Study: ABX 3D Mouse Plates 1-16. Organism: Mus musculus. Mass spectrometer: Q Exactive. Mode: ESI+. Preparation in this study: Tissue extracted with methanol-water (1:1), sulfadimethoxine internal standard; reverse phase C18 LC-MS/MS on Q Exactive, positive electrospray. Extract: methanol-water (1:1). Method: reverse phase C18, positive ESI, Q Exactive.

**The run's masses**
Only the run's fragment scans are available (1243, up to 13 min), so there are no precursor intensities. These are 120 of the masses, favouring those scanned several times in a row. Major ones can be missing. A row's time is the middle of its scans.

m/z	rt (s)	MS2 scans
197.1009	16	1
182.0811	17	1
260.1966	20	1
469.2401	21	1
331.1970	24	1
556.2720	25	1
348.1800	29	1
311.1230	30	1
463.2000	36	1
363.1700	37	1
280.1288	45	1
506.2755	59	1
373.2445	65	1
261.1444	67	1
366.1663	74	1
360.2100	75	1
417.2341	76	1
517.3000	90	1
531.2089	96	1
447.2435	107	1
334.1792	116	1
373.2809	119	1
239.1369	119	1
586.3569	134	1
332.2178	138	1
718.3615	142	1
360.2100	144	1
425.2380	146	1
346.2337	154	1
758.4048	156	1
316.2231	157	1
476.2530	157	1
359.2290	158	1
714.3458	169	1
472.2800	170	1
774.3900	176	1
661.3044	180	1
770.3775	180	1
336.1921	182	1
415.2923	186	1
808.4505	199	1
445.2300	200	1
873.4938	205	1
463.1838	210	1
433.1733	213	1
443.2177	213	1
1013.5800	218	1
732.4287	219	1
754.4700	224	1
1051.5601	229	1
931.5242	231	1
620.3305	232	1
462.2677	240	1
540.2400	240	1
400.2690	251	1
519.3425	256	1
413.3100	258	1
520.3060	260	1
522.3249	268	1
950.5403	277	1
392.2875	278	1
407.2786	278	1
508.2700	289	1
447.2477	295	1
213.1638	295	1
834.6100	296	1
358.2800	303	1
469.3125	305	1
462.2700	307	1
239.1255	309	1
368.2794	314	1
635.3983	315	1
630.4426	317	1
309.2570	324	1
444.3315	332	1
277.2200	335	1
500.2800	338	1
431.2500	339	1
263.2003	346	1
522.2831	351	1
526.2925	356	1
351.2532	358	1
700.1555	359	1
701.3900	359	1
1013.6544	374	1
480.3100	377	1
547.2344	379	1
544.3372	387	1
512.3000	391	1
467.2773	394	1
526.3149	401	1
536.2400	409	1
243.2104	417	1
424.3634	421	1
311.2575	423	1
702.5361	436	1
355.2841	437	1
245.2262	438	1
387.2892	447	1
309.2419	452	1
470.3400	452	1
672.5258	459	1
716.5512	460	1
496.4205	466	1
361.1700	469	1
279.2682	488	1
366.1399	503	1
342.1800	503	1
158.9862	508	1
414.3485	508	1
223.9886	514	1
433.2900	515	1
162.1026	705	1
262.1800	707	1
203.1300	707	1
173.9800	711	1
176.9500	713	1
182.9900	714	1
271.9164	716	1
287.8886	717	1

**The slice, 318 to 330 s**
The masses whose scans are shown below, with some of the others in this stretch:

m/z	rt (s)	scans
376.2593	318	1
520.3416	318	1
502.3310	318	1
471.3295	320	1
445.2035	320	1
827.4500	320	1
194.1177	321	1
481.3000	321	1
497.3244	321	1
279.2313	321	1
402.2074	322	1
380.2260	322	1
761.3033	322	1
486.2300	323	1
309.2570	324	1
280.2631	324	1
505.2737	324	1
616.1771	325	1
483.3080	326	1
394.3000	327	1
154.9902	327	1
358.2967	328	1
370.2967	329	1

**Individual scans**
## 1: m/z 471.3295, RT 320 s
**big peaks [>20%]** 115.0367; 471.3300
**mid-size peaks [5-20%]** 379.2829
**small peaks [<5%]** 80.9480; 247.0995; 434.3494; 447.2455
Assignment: C24H48NaO7+; most likely C24H48O7 as [M+Na]+. No structure assigned. This scan alone may not settle the call. Estimated probability 0.71.
Peak assignments: 471.3300 precursor; 379.2829 C21H40NaO4+; 115.0367 C3H8NaO3+

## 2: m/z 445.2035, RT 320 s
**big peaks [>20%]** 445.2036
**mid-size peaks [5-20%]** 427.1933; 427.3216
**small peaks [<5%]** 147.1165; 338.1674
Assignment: Tentatively N#CC(CCCN1CCC(O)(c2ccc(Cl)cc2)CC1)(c1ccccc1)c1ccccc1 (C28H29ClN2O, [M+H]+). Estimated probability 0.52.
Candidates for C28H29ClN2O [M+H]+, with the chance of each: N#CC(CCCN1CCC(O)(c2ccc(Cl)cc2)CC1)(c1ccccc1)c1ccccc1, p=0.52; none of these, p=0.48
Peak assignments: 445.2036 precursor; 427.1933 C28H28ClN2+; 338.1674 C22H25ClN+; 147.1165 C11H15+

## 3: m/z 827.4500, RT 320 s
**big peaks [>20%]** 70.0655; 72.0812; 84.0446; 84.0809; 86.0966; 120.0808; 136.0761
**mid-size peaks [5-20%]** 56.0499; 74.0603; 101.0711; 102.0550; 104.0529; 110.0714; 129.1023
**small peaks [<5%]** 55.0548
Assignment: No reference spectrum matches. No confident formula. Low-mass fragments fit 136.0761 C8H10NO+, 120.0808 C8H10N+, 110.0714 C5H8N3+, 102.0550 C4H8NO2+, 101.0711 C4H9N2O+, 86.0966 C5H12N+, 84.0809 C5H10N+, 84.0446 C4H6NO+, 74.0603 C3H8NO+, 72.0812 C4H10N+, 70.0655 C4H8N+, 56.0499 C3H6N+.

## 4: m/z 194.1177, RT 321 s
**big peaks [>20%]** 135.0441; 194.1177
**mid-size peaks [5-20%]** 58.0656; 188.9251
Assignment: Tentatively (4-carboxyphenyl)methyl-trimethylazanium, C[N+](C)(C)Cc1ccc(C(=O)O)cc1 (C11H16NO2, [M]+). Estimated probability 0.57.
Candidates for C11H16NO2 [M]+, with the chance of each: (4-carboxyphenyl)methyl-trimethylazanium, C[N+](C)(C)Cc1ccc(C(=O)O)cc1, p=0.57; (3-carboxyphenyl)methyl-trimethylazanium, C[N+](C)(C)Cc1cccc(C(=O)O)c1, p=0.06; none of these, p=0.37
Peak assignments: 194.1177 precursor; 135.0441 C8H7O2+; 58.0656 C3H8N+

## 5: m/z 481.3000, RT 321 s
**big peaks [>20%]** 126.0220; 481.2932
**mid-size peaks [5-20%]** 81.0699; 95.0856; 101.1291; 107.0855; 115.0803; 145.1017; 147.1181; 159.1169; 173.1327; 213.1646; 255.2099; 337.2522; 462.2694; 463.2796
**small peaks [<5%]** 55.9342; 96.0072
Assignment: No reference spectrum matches. No confident formula. Low-mass fragments fit 173.1327 C13H17+, 159.1169 C12H15+, 145.1017 C11H13+, 107.0855 C8H11+, 95.0856 C7H11+, 81.0699 C6H9+.

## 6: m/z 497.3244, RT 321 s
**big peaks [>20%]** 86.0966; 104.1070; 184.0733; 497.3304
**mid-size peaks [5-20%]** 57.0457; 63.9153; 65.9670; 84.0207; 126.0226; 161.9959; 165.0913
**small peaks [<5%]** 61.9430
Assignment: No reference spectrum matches. No confident formula. Low-mass fragments fit 104.1070 C5H14NO+, 86.0966 C5H12N+.

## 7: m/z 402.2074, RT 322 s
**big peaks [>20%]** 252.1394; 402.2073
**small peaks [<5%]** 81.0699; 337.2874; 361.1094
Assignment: C21H33NNaO3S+; most likely C21H33NO3S as [M+Na]+. No structure assigned. Estimated probability 0.93. Class: Benzopyrans. This ion alone may not settle the call.
Peak assignments: 402.2073 precursor; 252.1394 C12H23NNaOS+; 81.0699 C6H9+

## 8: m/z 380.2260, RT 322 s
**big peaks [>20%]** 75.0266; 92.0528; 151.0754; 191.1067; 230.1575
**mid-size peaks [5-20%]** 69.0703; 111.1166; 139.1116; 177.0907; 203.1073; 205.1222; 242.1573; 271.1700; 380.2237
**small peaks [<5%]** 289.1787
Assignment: Comes out with scan 7, and the two masses fit one molecule, C21H33NO3S, as [M+Na]+ there and [M+H]+ here. The ion is then C21H34NO3S+.
Candidates for C21H33NO3S [M+H]+, with the chance of each: CSCCNC(=O)C(C)CCCC1(C)CCc2cc(O)c(C)c(C)c2O1 (in silico), p=0.21; none of these, p=0.79
Peak assignments: 380.2237 precursor; 271.1700 C18H23O2+; 242.1573 C13H24NOS+; 230.1575 C12H24NOS+; 205.1222 C13H17O2+; 203.1073 C13H15O2+; 191.1067 C12H15O2+; 177.0907 C11H13O2+; 151.0754 C9H11O2+; 139.1116 C9H15O+; 111.1166 C8H15+; 92.0528 C3H10NS+; 75.0266 C3H7S+; 69.0703 C5H9+

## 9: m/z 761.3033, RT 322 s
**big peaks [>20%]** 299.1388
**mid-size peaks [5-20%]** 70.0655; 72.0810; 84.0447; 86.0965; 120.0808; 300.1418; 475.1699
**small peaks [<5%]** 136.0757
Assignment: Ion formula probably C39H45N4O12+. Estimated probability 0.62.
Peak assignments: 475.1699 C23H27N2O9+; 299.1388 C17H19N2O3+; 136.0757 C8H10NO+; 120.0808 C8H10N+; 86.0965 C5H12N+; 84.0447 C4H6NO+; 72.0810 C4H10N+; 70.0655 C4H8N+

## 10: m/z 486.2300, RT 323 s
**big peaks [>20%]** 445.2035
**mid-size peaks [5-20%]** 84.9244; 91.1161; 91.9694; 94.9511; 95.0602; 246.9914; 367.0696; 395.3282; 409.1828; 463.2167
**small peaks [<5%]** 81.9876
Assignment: Ion formula probably C30H33ClN3O+. This ion alone may not settle the call. Estimated probability 0.71.
Peak assignments: 445.2035 C28H30ClN2O+; 95.0602 C5H7N2+

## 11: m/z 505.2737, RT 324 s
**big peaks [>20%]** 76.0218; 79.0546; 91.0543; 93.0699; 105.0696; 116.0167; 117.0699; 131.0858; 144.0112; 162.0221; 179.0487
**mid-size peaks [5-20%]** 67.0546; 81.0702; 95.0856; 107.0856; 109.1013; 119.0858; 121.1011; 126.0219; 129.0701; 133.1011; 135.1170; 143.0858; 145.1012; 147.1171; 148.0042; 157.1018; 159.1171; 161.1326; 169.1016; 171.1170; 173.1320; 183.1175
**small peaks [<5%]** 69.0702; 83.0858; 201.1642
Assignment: Ion formula probably C27H41N2O5S+. Estimated probability 0.64.
Peak assignments: 201.1642 C15H21+; 183.1175 C14H15+; 173.1320 C13H17+; 171.1170 C13H15+; 169.1016 C13H13+; 162.0221 C5H8NO3S+; 161.1326 C12H17+; 159.1171 C12H15+; 157.1018 C12H13+; 147.1171 C11H15+; 145.1012 C11H13+; 144.0112 C5H6NO2S+; 143.0858 C11H11+; 135.1170 C10H15+; 133.1011 C10H13+; 131.0858 C10H11+; 129.0701 C10H9+; 126.0219 C2H8NO3S+; 121.1011 C9H13+; 119.0858 C9H11+; 117.0699 C9H9+; 116.0167 C4H6NOS+; 109.1013 C8H13+; 107.0856 C8H11+; 105.0696 C8H9+; 95.0856 C7H11+; 93.0699 C7H9+; 91.0543 C7H7+; 83.0858 C6H11+; 81.0702 C6H9+; 79.0546 C6H7+; 76.0218 C2H6NS+; 69.0702 C5H9+; 67.0546 C5H7+

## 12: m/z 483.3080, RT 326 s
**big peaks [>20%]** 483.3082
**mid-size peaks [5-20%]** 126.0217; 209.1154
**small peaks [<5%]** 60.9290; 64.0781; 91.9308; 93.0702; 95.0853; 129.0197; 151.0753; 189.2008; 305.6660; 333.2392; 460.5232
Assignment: Ion formula probably C28H44NaO5+. This scan alone may not settle the call.

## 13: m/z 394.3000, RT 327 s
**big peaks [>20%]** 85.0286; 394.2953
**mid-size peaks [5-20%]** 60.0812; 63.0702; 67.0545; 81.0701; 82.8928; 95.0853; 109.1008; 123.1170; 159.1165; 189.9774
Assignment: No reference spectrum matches. No confident formula. Low-mass fragments fit 159.1165 C12H15+, 123.1170 C9H15+, 109.1008 C8H13+, 95.0853 C7H11+, 85.0286 C4H5O2+, 81.0701 C6H9+, 67.0545 C5H7+, 60.0812 C3H10N+.

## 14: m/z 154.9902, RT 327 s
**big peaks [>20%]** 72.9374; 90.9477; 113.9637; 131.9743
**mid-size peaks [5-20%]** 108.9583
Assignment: Likely inorganic or metal-containing ion. Estimated probability 0.80.

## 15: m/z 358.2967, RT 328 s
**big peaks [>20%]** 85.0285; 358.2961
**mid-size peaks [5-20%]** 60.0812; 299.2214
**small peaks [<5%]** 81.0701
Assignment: Level 3: CAR 13:0 | C20H39NO4 | [M+H]+.
Peak assignments: 358.2961 precursor; 299.2214 C17H31O4+; 85.0285 C4H5O2+; 81.0701 C6H9+; 60.0812 C3H10N+

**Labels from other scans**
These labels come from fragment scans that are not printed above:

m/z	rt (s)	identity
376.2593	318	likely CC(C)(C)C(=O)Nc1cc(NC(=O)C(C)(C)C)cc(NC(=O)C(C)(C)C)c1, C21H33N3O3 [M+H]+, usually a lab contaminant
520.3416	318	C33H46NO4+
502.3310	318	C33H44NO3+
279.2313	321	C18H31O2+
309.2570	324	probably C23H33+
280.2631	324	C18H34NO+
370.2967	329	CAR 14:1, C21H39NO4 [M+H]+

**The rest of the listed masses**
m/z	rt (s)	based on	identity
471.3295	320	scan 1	probably C24H48O7 [M+Na]+
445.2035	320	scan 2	tentatively N#CC(CCCN1CCC(O)(c2ccc(Cl)cc2)CC1)(c1ccccc1)c1ccccc1, C28H29ClN2O [M+H]+
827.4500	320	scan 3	unlabelled
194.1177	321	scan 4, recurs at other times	tentatively (4-carboxyphenyl)methyl-trimethylazanium, C11H16NO2 [M]+, usually a lab contaminant (perhaps background, or a peak's tail)
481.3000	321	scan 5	unlabelled
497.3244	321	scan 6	unlabelled
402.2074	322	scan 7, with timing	probably [M+Na]+ of the molecule that gives 380.2260 (C21H33NO3S)
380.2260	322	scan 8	probably C21H33NO3S [M+H]+
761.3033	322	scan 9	tentatively C39H45N4O12+
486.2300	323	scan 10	tentatively C30H33ClN3O+
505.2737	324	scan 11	tentatively C27H41N2O5S+
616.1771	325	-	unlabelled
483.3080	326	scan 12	tentatively C28H44NaO5+
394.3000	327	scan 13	unlabelled
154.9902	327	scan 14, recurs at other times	probably an inorganic or metal-containing ion (perhaps background, or a peak's tail)
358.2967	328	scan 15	CAR 13:0, C20H39NO4 [M+H]+

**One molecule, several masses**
- At 322 s, 2 masses probably come from one molecule, C21H33NO3S: 380.2260 [M+H]+ and 402.2074 [M+Na]+.